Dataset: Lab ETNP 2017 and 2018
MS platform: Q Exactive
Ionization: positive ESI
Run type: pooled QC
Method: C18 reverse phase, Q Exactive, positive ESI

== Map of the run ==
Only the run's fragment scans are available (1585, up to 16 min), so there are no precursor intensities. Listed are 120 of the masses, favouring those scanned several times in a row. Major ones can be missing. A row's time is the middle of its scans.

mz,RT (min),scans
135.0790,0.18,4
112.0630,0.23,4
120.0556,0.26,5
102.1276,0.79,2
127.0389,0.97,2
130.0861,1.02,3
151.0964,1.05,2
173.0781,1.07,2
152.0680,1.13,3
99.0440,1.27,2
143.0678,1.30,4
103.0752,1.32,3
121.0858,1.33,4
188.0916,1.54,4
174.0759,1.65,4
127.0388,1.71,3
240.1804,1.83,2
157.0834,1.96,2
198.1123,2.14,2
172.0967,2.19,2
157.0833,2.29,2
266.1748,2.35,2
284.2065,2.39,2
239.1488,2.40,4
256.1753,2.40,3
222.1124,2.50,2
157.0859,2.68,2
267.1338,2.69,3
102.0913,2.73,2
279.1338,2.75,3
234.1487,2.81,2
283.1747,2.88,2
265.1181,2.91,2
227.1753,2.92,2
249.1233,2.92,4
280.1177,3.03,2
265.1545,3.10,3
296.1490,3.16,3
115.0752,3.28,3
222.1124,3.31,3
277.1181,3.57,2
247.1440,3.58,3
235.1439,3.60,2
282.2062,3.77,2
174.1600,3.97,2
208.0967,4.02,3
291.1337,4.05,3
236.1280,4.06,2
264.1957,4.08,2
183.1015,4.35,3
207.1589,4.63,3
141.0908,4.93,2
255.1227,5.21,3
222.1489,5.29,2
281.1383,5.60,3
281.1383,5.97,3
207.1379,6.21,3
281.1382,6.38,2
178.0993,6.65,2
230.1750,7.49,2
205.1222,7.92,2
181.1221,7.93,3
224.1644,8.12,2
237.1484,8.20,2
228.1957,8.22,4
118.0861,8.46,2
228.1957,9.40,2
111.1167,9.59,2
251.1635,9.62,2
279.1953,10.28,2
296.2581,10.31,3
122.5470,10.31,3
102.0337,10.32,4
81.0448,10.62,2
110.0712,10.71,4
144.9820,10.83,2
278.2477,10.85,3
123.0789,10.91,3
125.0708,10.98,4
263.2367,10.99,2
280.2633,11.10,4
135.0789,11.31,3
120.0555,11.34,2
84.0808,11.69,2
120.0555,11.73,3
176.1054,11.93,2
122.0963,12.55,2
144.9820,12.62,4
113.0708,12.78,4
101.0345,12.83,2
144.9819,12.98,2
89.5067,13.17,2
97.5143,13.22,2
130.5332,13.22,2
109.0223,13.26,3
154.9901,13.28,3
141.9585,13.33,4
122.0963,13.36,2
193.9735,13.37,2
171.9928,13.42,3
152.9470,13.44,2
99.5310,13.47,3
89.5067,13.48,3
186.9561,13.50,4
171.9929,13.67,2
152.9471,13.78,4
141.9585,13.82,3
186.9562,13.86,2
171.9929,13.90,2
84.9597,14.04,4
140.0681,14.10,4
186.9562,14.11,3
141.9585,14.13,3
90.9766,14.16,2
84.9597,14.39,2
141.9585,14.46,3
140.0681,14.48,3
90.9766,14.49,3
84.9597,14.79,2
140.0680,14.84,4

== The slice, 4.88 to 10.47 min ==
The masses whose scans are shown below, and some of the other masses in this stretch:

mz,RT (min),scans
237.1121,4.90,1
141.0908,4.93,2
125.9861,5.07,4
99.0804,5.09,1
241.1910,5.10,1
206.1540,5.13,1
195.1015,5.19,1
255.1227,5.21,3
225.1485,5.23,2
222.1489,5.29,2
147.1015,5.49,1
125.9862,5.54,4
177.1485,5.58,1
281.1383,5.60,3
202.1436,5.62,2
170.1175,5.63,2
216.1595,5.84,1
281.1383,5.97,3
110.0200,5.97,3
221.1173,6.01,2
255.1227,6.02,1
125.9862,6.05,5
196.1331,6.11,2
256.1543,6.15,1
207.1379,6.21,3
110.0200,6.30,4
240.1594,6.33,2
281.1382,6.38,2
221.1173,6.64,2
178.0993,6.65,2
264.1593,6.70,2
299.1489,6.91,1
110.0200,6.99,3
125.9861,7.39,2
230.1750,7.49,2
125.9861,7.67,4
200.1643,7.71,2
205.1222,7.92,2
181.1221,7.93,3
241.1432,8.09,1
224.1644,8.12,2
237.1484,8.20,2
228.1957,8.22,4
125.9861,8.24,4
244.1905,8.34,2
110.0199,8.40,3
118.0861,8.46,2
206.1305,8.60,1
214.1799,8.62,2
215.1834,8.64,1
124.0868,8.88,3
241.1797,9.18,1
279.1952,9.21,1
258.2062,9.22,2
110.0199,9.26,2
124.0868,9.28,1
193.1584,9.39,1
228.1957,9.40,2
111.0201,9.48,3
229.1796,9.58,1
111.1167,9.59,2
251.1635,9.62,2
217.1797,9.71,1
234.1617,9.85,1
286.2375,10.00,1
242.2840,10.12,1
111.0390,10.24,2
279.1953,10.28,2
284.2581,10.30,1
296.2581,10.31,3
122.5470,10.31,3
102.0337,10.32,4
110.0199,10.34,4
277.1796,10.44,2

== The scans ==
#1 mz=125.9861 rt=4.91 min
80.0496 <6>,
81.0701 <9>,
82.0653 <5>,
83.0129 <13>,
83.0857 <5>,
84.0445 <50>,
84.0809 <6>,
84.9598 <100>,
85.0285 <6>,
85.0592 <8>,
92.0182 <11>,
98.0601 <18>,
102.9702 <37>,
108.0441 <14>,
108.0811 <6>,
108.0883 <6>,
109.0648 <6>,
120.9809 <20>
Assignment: Probably not a sample metabolite as such: calcium adduct ion, CaC3H4NO2+. Estimated probability 0.65.

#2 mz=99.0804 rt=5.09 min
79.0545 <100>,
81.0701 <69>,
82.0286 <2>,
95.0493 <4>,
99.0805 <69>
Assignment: C6H11O+; most likely C6H10O as [M+H]+. No structure assigned.

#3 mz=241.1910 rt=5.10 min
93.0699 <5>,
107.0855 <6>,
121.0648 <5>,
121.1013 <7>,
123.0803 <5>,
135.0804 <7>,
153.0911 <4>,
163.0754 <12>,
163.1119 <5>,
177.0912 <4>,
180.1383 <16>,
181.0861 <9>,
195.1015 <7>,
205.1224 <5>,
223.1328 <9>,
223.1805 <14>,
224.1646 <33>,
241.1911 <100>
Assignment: Ion formula probably C13H25N2O2+. Estimated probability 0.86.
Peak formulas, by exact mass: m/z 241.1911 precursor; m/z 224.1646 C13H22NO2+; m/z 223.1805 C13H23N2O+; m/z 180.1383 C11H18NO+; m/z 163.1119 C11H15O+; m/z 153.0911 C9H13O2+; m/z 123.0803 C8H11O+; m/z 121.1013 C9H13+; m/z 121.0648 C8H9O+; m/z 107.0855 C8H11+; m/z 93.0699 C7H9+

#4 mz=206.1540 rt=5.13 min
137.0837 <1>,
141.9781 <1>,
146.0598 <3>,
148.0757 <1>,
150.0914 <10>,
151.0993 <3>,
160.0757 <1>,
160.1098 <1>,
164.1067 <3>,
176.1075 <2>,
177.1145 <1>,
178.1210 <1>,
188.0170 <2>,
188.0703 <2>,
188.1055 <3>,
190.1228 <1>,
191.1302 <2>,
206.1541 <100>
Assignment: Ion formula C13H20NO+; adduct and structure open. Estimated probability 0.99.
Peak formulas, by exact mass: m/z 206.1541 precursor; m/z 191.1302 C12H17NO+•; m/z 190.1228 C12H16NO+; m/z 176.1075 C11H14NO+; m/z 164.1067 C10H14NO+; m/z 151.0993 C9H13NO+•; m/z 150.0914 C9H12NO+; m/z 148.0757 C9H10NO+; m/z 137.0837 C8H11NO+•

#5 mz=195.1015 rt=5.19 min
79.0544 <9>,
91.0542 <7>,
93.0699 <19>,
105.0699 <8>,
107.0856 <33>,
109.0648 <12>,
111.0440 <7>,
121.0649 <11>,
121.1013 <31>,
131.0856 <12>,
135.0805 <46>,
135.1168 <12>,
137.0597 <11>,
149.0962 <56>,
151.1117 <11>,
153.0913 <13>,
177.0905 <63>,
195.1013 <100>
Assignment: Ion formula C11H15O3+; adduct and structure open. Estimated probability 1.00.
Peak formulas, by exact mass: m/z 195.1013 precursor; m/z 177.0905 C11H13O2+; m/z 153.0913 C9H13O2+; m/z 151.1117 C10H15O+; m/z 149.0962 C10H13O+; m/z 137.0597 C8H9O2+; m/z 135.0805 C9H11O+; m/z 131.0856 C10H11+; m/z 121.1013 C9H13+; m/z 121.0649 C8H9O+; m/z 111.0440 C6H7O2+; m/z 109.0648 C7H9O+; m/z 107.0856 C8H11+; m/z 105.0699 C8H9+; m/z 93.0699 C7H9+; m/z 91.0542 C7H7+; m/z 79.0544 C6H7+

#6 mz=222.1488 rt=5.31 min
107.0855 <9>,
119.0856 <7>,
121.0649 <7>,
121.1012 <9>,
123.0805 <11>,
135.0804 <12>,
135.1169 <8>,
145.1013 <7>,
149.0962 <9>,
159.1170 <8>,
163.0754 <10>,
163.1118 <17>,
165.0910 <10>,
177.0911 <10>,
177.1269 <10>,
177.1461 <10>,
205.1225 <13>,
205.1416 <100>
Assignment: Ion formula probably C13H20NO2+. Some main peaks are unassigned, so the spectrum may be mixed.

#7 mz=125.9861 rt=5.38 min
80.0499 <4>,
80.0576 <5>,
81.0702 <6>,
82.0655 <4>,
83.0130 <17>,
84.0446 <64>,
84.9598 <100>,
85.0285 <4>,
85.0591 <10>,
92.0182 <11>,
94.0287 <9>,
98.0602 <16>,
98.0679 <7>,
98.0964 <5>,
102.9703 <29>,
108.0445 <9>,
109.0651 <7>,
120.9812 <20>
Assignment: Probably not a sample metabolite as such: calcium adduct ion, CaC3H4NO2+. Estimated probability 0.65.

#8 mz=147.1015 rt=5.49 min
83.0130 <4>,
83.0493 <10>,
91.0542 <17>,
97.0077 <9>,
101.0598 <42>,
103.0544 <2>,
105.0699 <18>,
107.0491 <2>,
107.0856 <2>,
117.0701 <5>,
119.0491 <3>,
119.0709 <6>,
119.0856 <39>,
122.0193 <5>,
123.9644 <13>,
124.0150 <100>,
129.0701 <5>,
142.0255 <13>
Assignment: C7H15O3+; most likely C7H14O3 as [M+H]+. No structure assigned. Some main peaks are unassigned, so the spectrum may be mixed.

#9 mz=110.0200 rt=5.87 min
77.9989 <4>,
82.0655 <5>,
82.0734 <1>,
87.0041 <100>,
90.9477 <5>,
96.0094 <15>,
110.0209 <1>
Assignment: Reads as inorganic or metal-containing ion. Estimated probability 0.92.

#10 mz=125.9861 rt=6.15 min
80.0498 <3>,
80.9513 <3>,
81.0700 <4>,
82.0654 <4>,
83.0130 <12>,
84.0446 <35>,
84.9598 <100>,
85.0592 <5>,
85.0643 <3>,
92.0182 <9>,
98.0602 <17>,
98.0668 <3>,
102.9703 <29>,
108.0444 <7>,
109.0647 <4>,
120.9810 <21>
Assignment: Probably not a sample metabolite as such: calcium adduct ion, CaC3H4NO2+. Estimated probability 0.65.

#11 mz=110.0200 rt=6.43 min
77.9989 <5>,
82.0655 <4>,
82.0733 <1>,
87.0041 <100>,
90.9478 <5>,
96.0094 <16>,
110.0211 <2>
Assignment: Reads as inorganic or metal-containing ion. Estimated probability 0.92.

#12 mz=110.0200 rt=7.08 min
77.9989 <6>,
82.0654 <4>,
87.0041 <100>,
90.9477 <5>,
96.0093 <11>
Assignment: Reads as inorganic or metal-containing ion. A better scan would help confirm this. Estimated probability 0.90.

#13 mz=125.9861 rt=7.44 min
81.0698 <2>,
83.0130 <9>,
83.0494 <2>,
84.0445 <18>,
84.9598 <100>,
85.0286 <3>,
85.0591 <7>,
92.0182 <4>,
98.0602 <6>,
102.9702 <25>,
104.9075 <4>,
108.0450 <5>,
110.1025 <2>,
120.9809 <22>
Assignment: Probably not a sample metabolite as such: calcium adduct ion, CaC3H4NO2+. Estimated probability 0.65.

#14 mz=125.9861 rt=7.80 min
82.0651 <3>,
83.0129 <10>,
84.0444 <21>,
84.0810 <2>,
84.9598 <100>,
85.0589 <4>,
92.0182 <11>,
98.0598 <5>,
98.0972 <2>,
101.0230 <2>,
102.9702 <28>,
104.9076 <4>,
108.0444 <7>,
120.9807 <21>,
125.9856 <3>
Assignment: Probably not a sample metabolite as such: calcium adduct ion, CaC3H4NO2+. Estimated probability 0.65.

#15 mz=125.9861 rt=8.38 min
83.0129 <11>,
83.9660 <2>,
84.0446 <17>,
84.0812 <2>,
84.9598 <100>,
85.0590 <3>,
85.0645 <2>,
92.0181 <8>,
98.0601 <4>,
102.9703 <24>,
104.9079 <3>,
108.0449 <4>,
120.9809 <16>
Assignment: Probably not a sample metabolite as such: calcium adduct ion, CaC3H4NO2+. Estimated probability 0.65.

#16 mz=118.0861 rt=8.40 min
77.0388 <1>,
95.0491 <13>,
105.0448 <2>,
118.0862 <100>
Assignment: Ion formula probably C5H12NO2+.

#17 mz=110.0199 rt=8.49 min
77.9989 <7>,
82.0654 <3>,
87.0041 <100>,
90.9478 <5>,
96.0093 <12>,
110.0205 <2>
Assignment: Reads as inorganic or metal-containing ion. Estimated probability 0.92.

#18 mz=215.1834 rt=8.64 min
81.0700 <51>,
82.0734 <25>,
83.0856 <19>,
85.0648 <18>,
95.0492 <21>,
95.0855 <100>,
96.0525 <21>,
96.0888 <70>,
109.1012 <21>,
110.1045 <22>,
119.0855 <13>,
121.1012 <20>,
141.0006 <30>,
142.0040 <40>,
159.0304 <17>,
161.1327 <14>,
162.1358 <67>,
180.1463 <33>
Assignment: Ion formula probably C12H24NO2+. The selected precursor is its M+1 isotope peak.

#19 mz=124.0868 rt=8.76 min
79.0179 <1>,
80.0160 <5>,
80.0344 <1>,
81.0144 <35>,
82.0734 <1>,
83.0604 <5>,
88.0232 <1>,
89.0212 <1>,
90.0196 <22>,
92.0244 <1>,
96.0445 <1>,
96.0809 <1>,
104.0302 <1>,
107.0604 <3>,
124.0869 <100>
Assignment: C6H10N3+; most likely C6H9N3 as [M+H]+. No structure assigned.

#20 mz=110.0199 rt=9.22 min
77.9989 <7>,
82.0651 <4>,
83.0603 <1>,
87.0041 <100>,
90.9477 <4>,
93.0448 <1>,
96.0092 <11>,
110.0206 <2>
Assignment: Reads as inorganic or metal-containing ion. Estimated probability 0.92.

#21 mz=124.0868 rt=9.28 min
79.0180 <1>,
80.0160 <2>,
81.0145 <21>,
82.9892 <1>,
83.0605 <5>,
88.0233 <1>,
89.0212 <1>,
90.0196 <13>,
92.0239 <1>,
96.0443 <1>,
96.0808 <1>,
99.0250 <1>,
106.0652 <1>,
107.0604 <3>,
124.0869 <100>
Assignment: Ion formula probably C6H10N3+.

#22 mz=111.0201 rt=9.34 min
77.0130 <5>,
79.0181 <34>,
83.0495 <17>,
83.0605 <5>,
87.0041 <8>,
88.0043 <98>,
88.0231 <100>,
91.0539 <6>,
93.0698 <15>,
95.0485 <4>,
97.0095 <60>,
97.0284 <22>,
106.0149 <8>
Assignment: Formula: undetermined. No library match.

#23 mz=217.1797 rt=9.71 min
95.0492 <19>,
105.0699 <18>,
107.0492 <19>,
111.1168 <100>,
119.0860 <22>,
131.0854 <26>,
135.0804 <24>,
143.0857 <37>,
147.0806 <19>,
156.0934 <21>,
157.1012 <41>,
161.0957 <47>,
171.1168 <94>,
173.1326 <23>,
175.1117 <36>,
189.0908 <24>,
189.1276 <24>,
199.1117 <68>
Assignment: C12H25O3+; most likely C12H24O3 as [M+H]+. No structure assigned.

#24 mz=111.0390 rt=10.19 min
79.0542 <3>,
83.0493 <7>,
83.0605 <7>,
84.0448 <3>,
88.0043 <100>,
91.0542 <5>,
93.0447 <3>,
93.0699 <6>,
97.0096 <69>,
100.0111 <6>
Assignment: Formula: undetermined. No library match.

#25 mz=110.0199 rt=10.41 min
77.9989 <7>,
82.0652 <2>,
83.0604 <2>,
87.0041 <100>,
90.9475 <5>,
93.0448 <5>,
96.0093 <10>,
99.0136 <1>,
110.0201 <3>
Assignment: Reads as inorganic or metal-containing ion. Estimated probability 0.92.

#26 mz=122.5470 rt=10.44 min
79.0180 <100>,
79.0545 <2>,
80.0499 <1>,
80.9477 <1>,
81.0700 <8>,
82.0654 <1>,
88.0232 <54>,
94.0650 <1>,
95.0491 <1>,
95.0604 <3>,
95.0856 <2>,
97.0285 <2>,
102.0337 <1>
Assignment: Formula: undetermined. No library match.

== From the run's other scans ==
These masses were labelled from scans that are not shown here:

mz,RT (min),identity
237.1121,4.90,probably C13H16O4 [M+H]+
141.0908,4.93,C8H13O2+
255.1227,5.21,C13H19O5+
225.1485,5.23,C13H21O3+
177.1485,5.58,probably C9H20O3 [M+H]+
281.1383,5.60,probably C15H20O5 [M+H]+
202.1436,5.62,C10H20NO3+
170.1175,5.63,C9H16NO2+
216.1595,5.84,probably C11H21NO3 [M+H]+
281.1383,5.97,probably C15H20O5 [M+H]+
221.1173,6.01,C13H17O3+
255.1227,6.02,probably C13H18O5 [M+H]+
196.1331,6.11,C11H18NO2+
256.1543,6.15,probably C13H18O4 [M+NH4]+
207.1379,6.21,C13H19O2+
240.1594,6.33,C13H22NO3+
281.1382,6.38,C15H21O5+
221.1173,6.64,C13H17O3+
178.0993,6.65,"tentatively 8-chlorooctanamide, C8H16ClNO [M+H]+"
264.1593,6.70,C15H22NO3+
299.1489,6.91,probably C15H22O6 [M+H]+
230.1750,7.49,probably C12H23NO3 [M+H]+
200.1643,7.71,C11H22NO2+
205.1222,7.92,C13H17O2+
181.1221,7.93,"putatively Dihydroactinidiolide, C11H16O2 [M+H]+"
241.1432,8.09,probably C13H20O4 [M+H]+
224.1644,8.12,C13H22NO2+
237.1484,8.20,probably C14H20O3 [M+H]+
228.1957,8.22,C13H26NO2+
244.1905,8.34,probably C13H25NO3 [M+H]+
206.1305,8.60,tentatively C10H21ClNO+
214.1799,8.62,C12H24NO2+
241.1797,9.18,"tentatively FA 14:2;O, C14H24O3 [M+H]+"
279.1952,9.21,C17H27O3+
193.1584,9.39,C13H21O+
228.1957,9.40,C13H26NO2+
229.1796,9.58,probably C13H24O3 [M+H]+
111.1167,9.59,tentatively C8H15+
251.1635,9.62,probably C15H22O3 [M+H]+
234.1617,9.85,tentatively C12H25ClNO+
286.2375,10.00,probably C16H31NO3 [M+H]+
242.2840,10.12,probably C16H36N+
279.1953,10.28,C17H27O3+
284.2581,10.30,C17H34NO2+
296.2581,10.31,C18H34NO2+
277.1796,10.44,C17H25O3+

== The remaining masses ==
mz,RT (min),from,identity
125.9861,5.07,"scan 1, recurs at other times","probably a calcium adduct ion (perhaps background, or a peak's tail)"
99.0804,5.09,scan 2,probably C6H10O [M+H]+
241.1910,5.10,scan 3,tentatively C13H25N2O2+
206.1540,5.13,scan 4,C13H20NO+
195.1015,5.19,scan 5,C11H15O3+
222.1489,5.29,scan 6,tentatively C13H20NO2+ (the spectrum may be mixed)
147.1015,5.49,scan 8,probably C7H14O3 [M+H]+ (the spectrum may be mixed)
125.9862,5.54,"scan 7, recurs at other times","probably a calcium adduct ion (perhaps background, or a peak's tail)"
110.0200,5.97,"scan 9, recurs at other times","probably an inorganic or metal-containing ion (perhaps background, or a peak's tail)"
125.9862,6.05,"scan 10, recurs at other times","probably a calcium adduct ion (perhaps background, or a peak's tail)"
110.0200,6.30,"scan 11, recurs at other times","probably an inorganic or metal-containing ion (perhaps background, or a peak's tail)"
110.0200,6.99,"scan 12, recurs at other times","probably an inorganic or metal-containing ion (perhaps background, or a peak's tail)"
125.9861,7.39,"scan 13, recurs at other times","probably a calcium adduct ion (perhaps background, or a peak's tail)"
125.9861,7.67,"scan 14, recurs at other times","probably a calcium adduct ion (perhaps background, or a peak's tail)"
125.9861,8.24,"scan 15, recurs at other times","probably a calcium adduct ion (perhaps background, or a peak's tail)"
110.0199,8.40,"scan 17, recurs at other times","probably an inorganic or metal-containing ion (perhaps background, or a peak's tail)"
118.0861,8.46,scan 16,tentatively C5H12NO2+
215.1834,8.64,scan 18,perhaps an isotope peak of C12H24NO2+
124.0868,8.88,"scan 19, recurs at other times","probably C6H9N3 [M+H]+ (perhaps background, or a peak's tail)"
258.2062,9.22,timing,probably [M+NH4]+ of the molecule that gives 241.1797 (tentatively FA 14:2;O)
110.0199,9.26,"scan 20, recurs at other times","probably an inorganic or metal-containing ion (perhaps background, or a peak's tail)"
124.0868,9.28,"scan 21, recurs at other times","tentatively C6H10N3+ (perhaps background, or a peak's tail)"
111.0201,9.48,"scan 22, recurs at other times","not assigned (perhaps background, or a peak's tail)"
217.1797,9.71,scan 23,probably C12H24O3 [M+H]+
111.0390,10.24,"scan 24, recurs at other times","not assigned (perhaps background, or a peak's tail)"
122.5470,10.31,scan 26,not assigned
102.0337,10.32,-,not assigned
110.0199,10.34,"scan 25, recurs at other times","probably an inorganic or metal-containing ion (perhaps background, or a peak's tail)"

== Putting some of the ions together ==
- At 9.18 min, 2 masses probably come from one molecule, tentatively FA 14:2;O (C14H24O3): 241.1797 [M+H]+ and 258.2062 [M+NH4]+.